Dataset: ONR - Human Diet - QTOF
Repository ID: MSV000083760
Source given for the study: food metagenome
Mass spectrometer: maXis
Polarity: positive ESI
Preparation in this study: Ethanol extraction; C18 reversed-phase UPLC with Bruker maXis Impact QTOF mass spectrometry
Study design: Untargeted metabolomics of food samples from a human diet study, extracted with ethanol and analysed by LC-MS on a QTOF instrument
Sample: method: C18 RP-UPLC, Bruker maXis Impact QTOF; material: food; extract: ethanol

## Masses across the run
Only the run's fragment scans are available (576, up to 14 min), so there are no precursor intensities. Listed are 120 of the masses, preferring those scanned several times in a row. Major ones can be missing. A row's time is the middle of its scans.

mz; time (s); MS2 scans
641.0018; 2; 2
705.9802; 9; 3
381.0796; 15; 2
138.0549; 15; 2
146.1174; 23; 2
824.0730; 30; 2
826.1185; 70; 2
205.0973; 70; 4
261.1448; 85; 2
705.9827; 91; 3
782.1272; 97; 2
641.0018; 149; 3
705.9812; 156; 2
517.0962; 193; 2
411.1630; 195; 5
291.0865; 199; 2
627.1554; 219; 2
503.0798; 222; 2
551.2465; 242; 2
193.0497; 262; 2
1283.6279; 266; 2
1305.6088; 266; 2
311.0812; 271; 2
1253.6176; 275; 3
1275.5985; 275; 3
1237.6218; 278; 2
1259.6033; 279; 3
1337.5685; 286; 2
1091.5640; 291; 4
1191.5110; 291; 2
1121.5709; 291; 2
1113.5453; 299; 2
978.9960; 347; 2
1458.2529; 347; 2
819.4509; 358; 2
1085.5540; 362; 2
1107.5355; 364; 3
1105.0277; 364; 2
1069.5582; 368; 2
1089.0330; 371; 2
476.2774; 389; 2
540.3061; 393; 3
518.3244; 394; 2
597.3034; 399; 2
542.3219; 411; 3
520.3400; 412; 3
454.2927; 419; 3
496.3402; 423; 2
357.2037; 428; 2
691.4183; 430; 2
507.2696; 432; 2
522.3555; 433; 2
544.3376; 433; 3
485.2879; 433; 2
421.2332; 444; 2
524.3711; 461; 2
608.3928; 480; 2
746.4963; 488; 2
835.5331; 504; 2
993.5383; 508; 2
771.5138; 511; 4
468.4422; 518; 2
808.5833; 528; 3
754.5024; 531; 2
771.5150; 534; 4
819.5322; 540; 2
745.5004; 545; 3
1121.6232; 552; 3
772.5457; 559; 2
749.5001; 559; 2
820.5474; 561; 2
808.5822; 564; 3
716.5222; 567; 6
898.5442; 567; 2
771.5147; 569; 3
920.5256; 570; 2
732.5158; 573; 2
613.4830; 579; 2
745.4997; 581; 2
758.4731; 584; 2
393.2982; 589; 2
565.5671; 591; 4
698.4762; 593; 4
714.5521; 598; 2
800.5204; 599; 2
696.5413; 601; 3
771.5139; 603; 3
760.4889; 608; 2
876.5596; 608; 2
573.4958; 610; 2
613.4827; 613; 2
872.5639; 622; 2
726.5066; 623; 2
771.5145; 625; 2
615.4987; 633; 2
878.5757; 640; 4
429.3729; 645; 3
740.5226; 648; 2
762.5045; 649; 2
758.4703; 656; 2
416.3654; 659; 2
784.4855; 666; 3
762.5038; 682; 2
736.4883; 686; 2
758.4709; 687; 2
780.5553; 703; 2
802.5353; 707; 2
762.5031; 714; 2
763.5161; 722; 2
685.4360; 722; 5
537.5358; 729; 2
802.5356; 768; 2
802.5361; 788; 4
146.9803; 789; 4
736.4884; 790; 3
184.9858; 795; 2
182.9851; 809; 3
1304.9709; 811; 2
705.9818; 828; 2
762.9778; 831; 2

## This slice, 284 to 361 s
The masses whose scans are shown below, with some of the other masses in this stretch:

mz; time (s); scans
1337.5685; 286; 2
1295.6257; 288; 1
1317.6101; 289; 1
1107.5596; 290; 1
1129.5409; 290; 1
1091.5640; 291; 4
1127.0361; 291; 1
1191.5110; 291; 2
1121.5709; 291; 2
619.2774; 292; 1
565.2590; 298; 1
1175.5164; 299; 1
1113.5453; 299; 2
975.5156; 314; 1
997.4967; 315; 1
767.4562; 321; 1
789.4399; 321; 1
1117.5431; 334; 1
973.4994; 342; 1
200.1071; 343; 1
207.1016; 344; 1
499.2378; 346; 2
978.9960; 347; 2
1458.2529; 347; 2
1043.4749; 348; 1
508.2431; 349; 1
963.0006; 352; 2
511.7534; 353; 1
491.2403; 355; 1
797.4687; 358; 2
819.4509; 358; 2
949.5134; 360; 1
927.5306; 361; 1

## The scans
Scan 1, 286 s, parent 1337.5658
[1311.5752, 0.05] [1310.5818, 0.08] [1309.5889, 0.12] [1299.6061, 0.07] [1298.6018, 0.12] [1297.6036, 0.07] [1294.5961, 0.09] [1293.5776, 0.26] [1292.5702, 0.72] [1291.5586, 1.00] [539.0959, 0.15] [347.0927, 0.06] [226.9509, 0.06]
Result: Neutral losses: CO2 to 1293.5776, CH2O2 to 1291.5586.

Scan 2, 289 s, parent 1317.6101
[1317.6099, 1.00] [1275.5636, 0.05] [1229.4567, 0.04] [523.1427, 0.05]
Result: The ion is C61H98NaO29+. Another ion of the same compound would help confirm this.

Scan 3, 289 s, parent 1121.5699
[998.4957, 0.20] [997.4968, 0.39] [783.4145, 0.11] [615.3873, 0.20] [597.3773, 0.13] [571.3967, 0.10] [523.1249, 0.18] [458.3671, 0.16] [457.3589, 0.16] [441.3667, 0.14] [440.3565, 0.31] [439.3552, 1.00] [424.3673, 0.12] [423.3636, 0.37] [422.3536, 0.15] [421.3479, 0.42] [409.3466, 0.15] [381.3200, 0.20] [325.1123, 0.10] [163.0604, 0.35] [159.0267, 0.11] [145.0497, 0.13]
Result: Fragments with one fitting formula: 163.0604 C6H11O5+, 145.0497 C6H9O4+. Possible markers: 163.0604 (hexose oxonium).

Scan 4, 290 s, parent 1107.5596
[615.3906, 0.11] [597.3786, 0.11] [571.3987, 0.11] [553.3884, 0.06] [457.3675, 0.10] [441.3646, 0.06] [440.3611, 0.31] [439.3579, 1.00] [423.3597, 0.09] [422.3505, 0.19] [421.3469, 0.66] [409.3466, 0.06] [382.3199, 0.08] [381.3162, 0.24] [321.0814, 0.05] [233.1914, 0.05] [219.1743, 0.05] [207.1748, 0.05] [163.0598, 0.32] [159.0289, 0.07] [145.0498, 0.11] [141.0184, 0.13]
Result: [M+H]+ of C53H86O24; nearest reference CC1(C)CC2C3=CCC4C5(C)CCC(OC6OC(C(=O)O)C(O)C(O)C6OC6OC(CO)C(O)C(O)C6O)C(C)(CO)C5CCC4(C)C3(C)CCC2(C)C(OC2OCC(O)C(OC3OC(CO)C(O)C(O)C3O)C2O)C1O, or a close isomer. Class: Lipids and lipid-like molecules / Prenol lipids.
Peak formulas, by exact mass:
- 141.0184: C6H5O4+
- 145.0498: C6H9O4+
- 159.0289: C6H7O5+
- 163.0598: C6H11O5+
- 219.1743: C15H23O+
- 321.0814: C12H17O10+
- 381.3162: C27H41O+
- 421.3469: C30H45O+
- 439.3579: C30H47O2+
- 457.3675: C30H49O3+
- 615.3906: C36H55O8+

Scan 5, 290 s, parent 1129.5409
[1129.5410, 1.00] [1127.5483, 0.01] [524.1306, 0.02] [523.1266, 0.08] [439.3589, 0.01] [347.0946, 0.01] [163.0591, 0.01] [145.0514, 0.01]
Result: Comes out with scan 4, and the two masses fit one molecule, C53H86O24, as [M+H]+ there and [M+Na]+ here. That would make the ion C53H86NaO24+.

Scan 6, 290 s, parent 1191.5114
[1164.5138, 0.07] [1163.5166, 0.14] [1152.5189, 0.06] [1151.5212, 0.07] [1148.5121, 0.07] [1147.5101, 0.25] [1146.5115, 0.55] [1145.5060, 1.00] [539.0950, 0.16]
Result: Neutral losses: CO to 1163.5166, CH2O2 to 1145.5060.

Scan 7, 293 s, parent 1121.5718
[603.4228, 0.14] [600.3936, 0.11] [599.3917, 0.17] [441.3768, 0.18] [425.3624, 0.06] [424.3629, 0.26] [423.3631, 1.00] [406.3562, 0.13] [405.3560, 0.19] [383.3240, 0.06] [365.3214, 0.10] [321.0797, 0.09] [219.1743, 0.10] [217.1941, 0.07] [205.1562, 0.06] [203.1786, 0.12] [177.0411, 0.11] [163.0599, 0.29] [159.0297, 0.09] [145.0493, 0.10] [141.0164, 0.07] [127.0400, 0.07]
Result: Tentatively Camellioside D, CC1(C)CCC2(CO)C(O)CC3(C)C(=CCC4C5(C)CCC(OC6OC(C(=O)O)C(O)C(OC7OC(CO)C(O)C(O)C7OC7OC(CO)C(O)C(O)C7O)C6OC6OC(CO)C(O)C(O)C6O)C(C)(C)C5CCC43C)C2C1 or a related isomer (C54H88O24, [M+H]+).

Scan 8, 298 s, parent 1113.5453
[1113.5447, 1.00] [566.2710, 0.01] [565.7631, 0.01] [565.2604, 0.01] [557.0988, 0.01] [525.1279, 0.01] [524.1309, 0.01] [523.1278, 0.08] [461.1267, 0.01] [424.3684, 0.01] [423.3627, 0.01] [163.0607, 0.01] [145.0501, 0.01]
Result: Ion formula probably C53H86NaO23+.

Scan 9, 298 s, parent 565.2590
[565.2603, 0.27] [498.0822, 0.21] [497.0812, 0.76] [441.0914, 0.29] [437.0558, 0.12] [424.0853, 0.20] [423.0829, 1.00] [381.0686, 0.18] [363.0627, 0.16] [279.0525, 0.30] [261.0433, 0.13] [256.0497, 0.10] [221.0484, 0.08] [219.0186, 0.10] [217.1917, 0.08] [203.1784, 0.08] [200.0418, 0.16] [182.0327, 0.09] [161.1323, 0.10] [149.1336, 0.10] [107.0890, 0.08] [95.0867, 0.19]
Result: Fragments with one fitting formula: 161.1323 C12H17+.

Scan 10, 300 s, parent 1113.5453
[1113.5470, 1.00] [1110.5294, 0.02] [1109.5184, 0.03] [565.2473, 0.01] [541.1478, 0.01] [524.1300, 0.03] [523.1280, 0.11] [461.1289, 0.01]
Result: Ion formula probably C53H86NaO23+.

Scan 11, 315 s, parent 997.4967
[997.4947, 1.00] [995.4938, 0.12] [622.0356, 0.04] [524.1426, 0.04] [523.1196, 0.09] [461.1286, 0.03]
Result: The ion is C48H78NaO20+. Another ion of the same compound would help confirm this.

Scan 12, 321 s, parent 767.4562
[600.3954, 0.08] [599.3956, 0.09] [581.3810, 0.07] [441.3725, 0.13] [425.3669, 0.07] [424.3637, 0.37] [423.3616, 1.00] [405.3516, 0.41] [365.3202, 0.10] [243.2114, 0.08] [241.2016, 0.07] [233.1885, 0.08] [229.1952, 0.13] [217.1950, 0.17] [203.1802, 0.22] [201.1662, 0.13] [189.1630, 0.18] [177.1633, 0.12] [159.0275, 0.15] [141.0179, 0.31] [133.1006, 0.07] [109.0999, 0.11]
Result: [M+H]+ of C41H66O13; probably Soyasaponin IV, CC1(C)CC(O)C2(C)CCC3(C)C(=CCC4C5(C)CCC(OC6OC(C(=O)O)C(O)C(O)C6OC6OCC(O)C(O)C6O)C(C)(CO)C5CCC43C)C2C1 or a near isomer.
Peak formulas, by exact mass:
- 133.1006: C10H13+
- 141.0179: C6H5O4+
- 177.1633: C13H21+
- 189.1630: C14H21+
- 203.1802: C15H23+
- 217.1950: C16H25+
- 229.1952: C17H25+
- 243.2114: C18H27+
- 365.3202: C27H41+
- 405.3516: C30H45+
- 423.3616: C30H47O+
- 441.3725: C30H49O2+
- 599.3956: C36H55O7+

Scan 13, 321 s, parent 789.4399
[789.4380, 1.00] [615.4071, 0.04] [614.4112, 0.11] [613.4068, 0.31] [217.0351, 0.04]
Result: Appears at about the same time as scan 12, and the two masses fit one molecule, C41H66O13, as [M+H]+ there and [M+Na]+ here. The ion is then C41H66NaO13+.
Chance of each structure for C41H66O13 [M+Na]+:
- CCC(C)C(=O)OCC12C(O)CC3(C)C(=CCC4C5(C)CCC(OC6OC(C(=O)O)C(O)C(O)C6O)C(C)(CO)C5CCC43C)C1CC(C)(C)C(O)C2O 0.22
- Gymnemic acid III, CCC(C)C(=O)OC1C(O)C2(CO)C(O)CC3(C)C(=CCC4C5(C)CCC(OC6OC(C(=O)O)C(O)C(O)C6O)C(C)(CO)C5CCC43C)C2CC1(C)C 0.11
- not listed 0.67
Peak formulas, by exact mass:
- 217.0351: C8H9O7+
- 613.4068: C35H58NaO7+
- 615.4071: C31H60NaO10+
- 789.4380: C41H66NaO13+ (precursor)

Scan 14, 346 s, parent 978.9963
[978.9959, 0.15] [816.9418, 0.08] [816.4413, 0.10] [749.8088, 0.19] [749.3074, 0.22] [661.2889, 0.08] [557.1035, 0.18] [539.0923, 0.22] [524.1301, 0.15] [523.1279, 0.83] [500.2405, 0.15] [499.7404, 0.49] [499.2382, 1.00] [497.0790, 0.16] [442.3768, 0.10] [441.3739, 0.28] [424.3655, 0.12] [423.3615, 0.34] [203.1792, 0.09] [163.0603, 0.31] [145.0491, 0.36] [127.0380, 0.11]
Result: Fragments with one fitting formula: 163.0603 C6H11O5+. Possible markers: 163.0603 (hexose oxonium).

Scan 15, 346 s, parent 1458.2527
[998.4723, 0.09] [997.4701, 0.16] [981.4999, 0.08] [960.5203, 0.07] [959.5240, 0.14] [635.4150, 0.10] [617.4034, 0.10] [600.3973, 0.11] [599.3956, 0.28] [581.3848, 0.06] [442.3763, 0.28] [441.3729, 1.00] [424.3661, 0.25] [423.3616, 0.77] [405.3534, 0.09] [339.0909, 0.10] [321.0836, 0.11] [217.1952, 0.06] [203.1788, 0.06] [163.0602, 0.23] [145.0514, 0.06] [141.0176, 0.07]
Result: Fragments with one fitting formula: 163.0602 C6H11O5+, 145.0514 C7H5N4+. Possible markers: 163.0602 (hexose oxonium).

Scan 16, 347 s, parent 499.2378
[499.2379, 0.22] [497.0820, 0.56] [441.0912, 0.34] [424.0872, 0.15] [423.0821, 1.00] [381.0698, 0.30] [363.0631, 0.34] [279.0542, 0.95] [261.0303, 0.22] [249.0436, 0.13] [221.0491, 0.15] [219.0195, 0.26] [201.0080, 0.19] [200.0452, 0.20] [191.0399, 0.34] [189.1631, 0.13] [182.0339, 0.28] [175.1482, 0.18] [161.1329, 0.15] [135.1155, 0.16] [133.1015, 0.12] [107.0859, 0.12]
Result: Fragments with one fitting formula: 161.1329 C12H17+, 133.1015 C10H13+, 107.0859 C8H11+.

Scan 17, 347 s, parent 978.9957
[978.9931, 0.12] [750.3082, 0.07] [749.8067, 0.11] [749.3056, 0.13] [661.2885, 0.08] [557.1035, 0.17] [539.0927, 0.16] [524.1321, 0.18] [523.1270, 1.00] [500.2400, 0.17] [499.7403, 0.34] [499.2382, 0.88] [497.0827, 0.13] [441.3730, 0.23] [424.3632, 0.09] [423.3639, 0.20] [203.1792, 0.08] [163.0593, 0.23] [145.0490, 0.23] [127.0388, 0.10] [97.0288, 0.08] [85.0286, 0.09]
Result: Fragments with one fitting formula: 127.0388 C6H7O3+, 97.0288 C5H5O2+, 85.0286 C4H5O2+.

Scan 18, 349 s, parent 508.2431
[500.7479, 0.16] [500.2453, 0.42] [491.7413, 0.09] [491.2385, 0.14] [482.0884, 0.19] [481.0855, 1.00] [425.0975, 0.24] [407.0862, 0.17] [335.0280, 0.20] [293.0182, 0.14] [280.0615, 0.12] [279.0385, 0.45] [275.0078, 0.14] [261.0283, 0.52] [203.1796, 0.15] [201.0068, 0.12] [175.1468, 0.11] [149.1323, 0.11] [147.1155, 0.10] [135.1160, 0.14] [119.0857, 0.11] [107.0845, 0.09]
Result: Fragments with one fitting formula: 149.1323 C11H17+, 119.0857 C9H11+.

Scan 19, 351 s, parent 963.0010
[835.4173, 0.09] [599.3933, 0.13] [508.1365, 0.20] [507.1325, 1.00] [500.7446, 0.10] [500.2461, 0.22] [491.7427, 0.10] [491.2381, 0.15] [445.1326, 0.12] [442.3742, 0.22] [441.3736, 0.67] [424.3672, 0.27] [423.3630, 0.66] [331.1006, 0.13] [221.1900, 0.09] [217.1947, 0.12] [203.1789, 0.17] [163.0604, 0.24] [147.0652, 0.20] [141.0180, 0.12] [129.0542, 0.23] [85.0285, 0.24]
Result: Fragments with one fitting formula: 163.0604 C6H11O5+, 147.0652 C6H11O4+, 85.0285 C4H5O2+. Possible markers: 163.0604 (hexose oxonium).

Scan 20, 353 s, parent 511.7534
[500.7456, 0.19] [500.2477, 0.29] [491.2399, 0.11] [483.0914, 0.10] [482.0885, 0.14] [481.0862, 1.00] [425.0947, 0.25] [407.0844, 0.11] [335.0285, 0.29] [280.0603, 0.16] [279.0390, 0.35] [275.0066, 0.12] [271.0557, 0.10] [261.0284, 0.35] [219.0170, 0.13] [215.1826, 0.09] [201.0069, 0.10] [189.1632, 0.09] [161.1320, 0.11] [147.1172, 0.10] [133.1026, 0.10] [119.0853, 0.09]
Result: Fragments with one fitting formula: 147.1172 C11H15+, 119.0853 C9H11+.

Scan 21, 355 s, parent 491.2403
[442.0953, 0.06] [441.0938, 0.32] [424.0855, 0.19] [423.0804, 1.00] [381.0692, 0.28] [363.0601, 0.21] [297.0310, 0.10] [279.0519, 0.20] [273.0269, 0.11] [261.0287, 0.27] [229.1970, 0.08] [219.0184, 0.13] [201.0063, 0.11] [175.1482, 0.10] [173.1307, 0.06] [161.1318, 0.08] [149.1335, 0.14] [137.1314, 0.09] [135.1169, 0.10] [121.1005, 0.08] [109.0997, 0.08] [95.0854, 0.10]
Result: Fragments with one fitting formula: 135.1169 C10H15+, 95.0854 C7H11+.

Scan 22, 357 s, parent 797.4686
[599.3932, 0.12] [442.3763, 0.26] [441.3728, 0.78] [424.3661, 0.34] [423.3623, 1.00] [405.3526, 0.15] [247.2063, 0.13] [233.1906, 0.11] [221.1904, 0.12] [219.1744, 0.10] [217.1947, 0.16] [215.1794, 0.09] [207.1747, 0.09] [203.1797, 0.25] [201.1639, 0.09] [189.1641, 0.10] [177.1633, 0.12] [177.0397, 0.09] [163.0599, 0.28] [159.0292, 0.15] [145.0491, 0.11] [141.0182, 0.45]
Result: Tentatively Soyasaponin III, CC1(C)CC(O)C2(C)CCC3(C)C(=CCC4C5(C)CCC(OC6OC(C(=O)O)C(O)C(O)C6OC6OC(CO)C(O)C(O)C6O)C(C)(CO)C5CCC43C)C2C1 or a related isomer (C42H68O14, [M+H]+). Likely class: Prenol lipids.
Peak formulas, by exact mass:
- 141.0182: C6H5O4+
- 145.0491: C6H9O4+
- 159.0292: C6H7O5+
- 163.0599: C6H11O5+
- 177.0397: C6H9O6+
- 177.1633: C13H21+
- 189.1641: C14H21+
- 201.1639: C15H21+
- 203.1797: C15H23+
- 207.1747: C14H23O+
- 215.1794: C16H23+
- 217.1947: C16H25+
- 219.1744: C15H23O+
- 221.1904: C15H25O+
- 233.1906: C16H25O+
- 247.2063: C17H27O+
- 405.3526: C30H45+
- 423.3623: C30H47O+
- 441.3728: C30H49O2+
- 599.3932: C36H55O7+

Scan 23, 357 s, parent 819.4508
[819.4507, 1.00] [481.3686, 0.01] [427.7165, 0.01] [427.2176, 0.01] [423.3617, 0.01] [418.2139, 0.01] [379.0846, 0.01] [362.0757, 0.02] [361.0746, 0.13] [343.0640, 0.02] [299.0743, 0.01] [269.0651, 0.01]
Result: Elutes with scan 22, and together they fit one molecule, C42H68O14, as [M+H]+ there and [M+Na]+ here. Tentatively Soyasaponin III, CC1(C)CC(O)C2(C)CCC3(C)C(=CCC4C5(C)CCC(OC6OC(C(=O)O)C(O)C(O)C6OC6OC(CO)C(O)C(O)C6O)C(C)(CO)C5CCC43C)C2C1 or a related isomer (C42H68O14, [M+Na]+). Likely class: Prenol lipids.
Peak formulas, by exact mass:
- 269.0651: C12H13O7+
- 299.0743: C11H16NaO8+
- 343.0640: C12H16NaO10+
- 361.0746: C12H18NaO11+
- 379.0846: C12H20NaO12+
- 423.3617: C30H47O+
- 427.2176: C18H35O11+
- 481.3686: C32H49O3+
- 819.4507: C42H68NaO14+ (precursor)

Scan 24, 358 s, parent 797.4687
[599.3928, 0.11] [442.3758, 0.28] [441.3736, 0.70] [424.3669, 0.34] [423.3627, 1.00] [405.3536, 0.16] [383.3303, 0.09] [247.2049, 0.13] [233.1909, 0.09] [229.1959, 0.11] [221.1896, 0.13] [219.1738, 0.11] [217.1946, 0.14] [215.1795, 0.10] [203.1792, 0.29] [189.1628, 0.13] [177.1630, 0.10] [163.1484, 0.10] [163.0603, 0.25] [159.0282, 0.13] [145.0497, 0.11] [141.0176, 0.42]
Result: Tentatively Soyasaponin III, CC1(C)CC(O)C2(C)CCC3(C)C(=CCC4C5(C)CCC(OC6OC(C(=O)O)C(O)C(O)C6OC6OC(CO)C(O)C(O)C6O)C(C)(CO)C5CCC43C)C2C1 or a related isomer (C42H68O14, [M+H]+). Likely class: Prenol lipids.
Peak formulas, by exact mass:
- 141.0176: C6H5O4+
- 145.0497: C6H9O4+
- 159.0282: C6H7O5+
- 163.0603: C6H11O5+
- 163.1484: C12H19+
- 177.1630: C13H21+
- 203.1792: C15H23+
- 215.1795: C16H23+
- 217.1946: C16H25+
- 219.1738: C15H23O+
- 221.1896: C15H25O+
- 229.1959: C17H25+
- 233.1909: C16H25O+
- 247.2049: C17H27O+
- 383.3303: C27H43O+
- 423.3627: C30H47O+
- 441.3736: C30H49O2+

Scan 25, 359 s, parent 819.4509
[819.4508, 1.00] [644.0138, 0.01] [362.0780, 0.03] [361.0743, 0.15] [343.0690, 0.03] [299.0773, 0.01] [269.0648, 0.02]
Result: Elutes with scan 22, and the two masses fit one molecule, C42H68O14, as [M+H]+ there and [M+Na]+ here. Tentatively Soyasaponin III, CC1(C)CC(O)C2(C)CCC3(C)C(=CCC4C5(C)CCC(OC6OC(C(=O)O)C(O)C(O)C6OC6OC(CO)C(O)C(O)C6O)C(C)(CO)C5CCC43C)C2C1 or a related isomer (C42H68O14, [M+Na]+). Likely class: Prenol lipids.
Peak formulas, by exact mass:
- 269.0648: C12H13O7+
- 299.0773: C13H15O8+
- 361.0743: C12H18NaO11+
- 819.4508: C42H68NaO14+ (precursor)

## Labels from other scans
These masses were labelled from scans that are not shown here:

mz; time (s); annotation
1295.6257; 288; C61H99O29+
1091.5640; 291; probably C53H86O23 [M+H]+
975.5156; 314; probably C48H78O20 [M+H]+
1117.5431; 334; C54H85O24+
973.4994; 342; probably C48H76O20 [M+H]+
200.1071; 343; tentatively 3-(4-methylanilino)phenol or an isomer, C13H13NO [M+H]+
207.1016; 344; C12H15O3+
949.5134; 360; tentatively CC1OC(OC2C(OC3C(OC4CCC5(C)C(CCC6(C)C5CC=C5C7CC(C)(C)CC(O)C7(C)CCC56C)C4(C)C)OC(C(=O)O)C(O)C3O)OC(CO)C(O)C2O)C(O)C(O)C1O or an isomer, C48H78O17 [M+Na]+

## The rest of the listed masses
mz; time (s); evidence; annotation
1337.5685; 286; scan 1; not assigned
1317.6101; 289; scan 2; probably C61H98NaO29+
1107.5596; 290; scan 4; tentatively CC1(C)CC2C3=CCC4C5(C)CCC(OC6OC(C(=O)O)C(O)C(O)C6OC6OC(CO)C(O)C(O)C6O)C(C)(CO)C5CCC4(C)C3(C)CCC2(C)C(OC2OCC(O)C(OC3OC(CO)C(O)C(O)C3O)C2O)C1O or an isomer, C53H86O24 [M+H]+
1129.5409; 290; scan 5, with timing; probably [M+Na]+ of the molecule that gives 1107.5596 (C53H86O24)
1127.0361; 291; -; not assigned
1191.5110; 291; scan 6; not assigned
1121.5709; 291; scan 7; tentatively Camellioside D or an isomer, C54H88O24 [M+H]+
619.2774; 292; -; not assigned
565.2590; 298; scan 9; not assigned
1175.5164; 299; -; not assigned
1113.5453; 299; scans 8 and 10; tentatively C53H86NaO23+
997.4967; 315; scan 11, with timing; probably [M+Na]+ of the molecule that gives 975.5156 (C48H78O20)
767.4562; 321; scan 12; likely Soyasaponin IV or an isomer, C41H66O13 [M+H]+
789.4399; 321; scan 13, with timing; probably [M+Na]+ of the molecule that gives 767.4562 (likely Soyasaponin IV or an isomer)
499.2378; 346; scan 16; not assigned
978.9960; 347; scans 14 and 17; not assigned
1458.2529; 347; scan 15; not assigned
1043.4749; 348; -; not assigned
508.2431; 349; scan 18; not assigned
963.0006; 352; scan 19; not assigned
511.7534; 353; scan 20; not assigned
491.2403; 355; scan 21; not assigned
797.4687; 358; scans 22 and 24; tentatively Soyasaponin III or an isomer, C42H68O14 [M+H]+
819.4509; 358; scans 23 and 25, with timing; probably [M+Na]+ of the molecule that gives 797.4687 (tentatively Soyasaponin III or an isomer)
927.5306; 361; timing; probably [M+H]+ of the molecule that gives 949.5134 (C48H78O17)

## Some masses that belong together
- At 290 s, 2 masses probably come from one molecule, tentatively CC1(C)CC2C3=CCC4C5(C)CCC(OC6OC(C(=O)O)C(O)C(O)C6OC6OC(CO)C(O)C(O)C6O)C(C)(CO)C5CCC4(C)C3(C)CCC2(C)C(OC2OCC(O)C(OC3OC(CO)C(O)C(O)C3O)C2O)C1O or an isomer (C53H86O24): 1107.5596 [M+H]+ and 1129.5409 [M+Na]+.
- At 314 s, 2 masses probably come from one molecule, C48H78O20: 975.5156 [M+H]+ and 997.4967 [M+Na]+.
- At 321 s, 2 masses probably come from one molecule, likely Soyasaponin IV or an isomer (C41H66O13): 767.4562 [M+H]+ and 789.4399 [M+Na]+.
- At 358 s, 2 masses probably come from one molecule, tentatively Soyasaponin III or an isomer (C42H68O14): 797.4687 [M+H]+ and 819.4509 [M+Na]+.
- At 360 s, 2 masses probably come from one molecule, tentatively CC1OC(OC2C(OC3C(OC4CCC5(C)C(CCC6(C)C5CC=C5C7CC(C)(C)CC(O)C7(C)CCC56C)C4(C)C)OC(C(=O)O)C(O)C3O)OC(CO)C(O)C2O)C(O)C(O)C1O or an isomer (C48H78O17): 949.5134 [M+Na]+ and 927.5306 [M+H]+.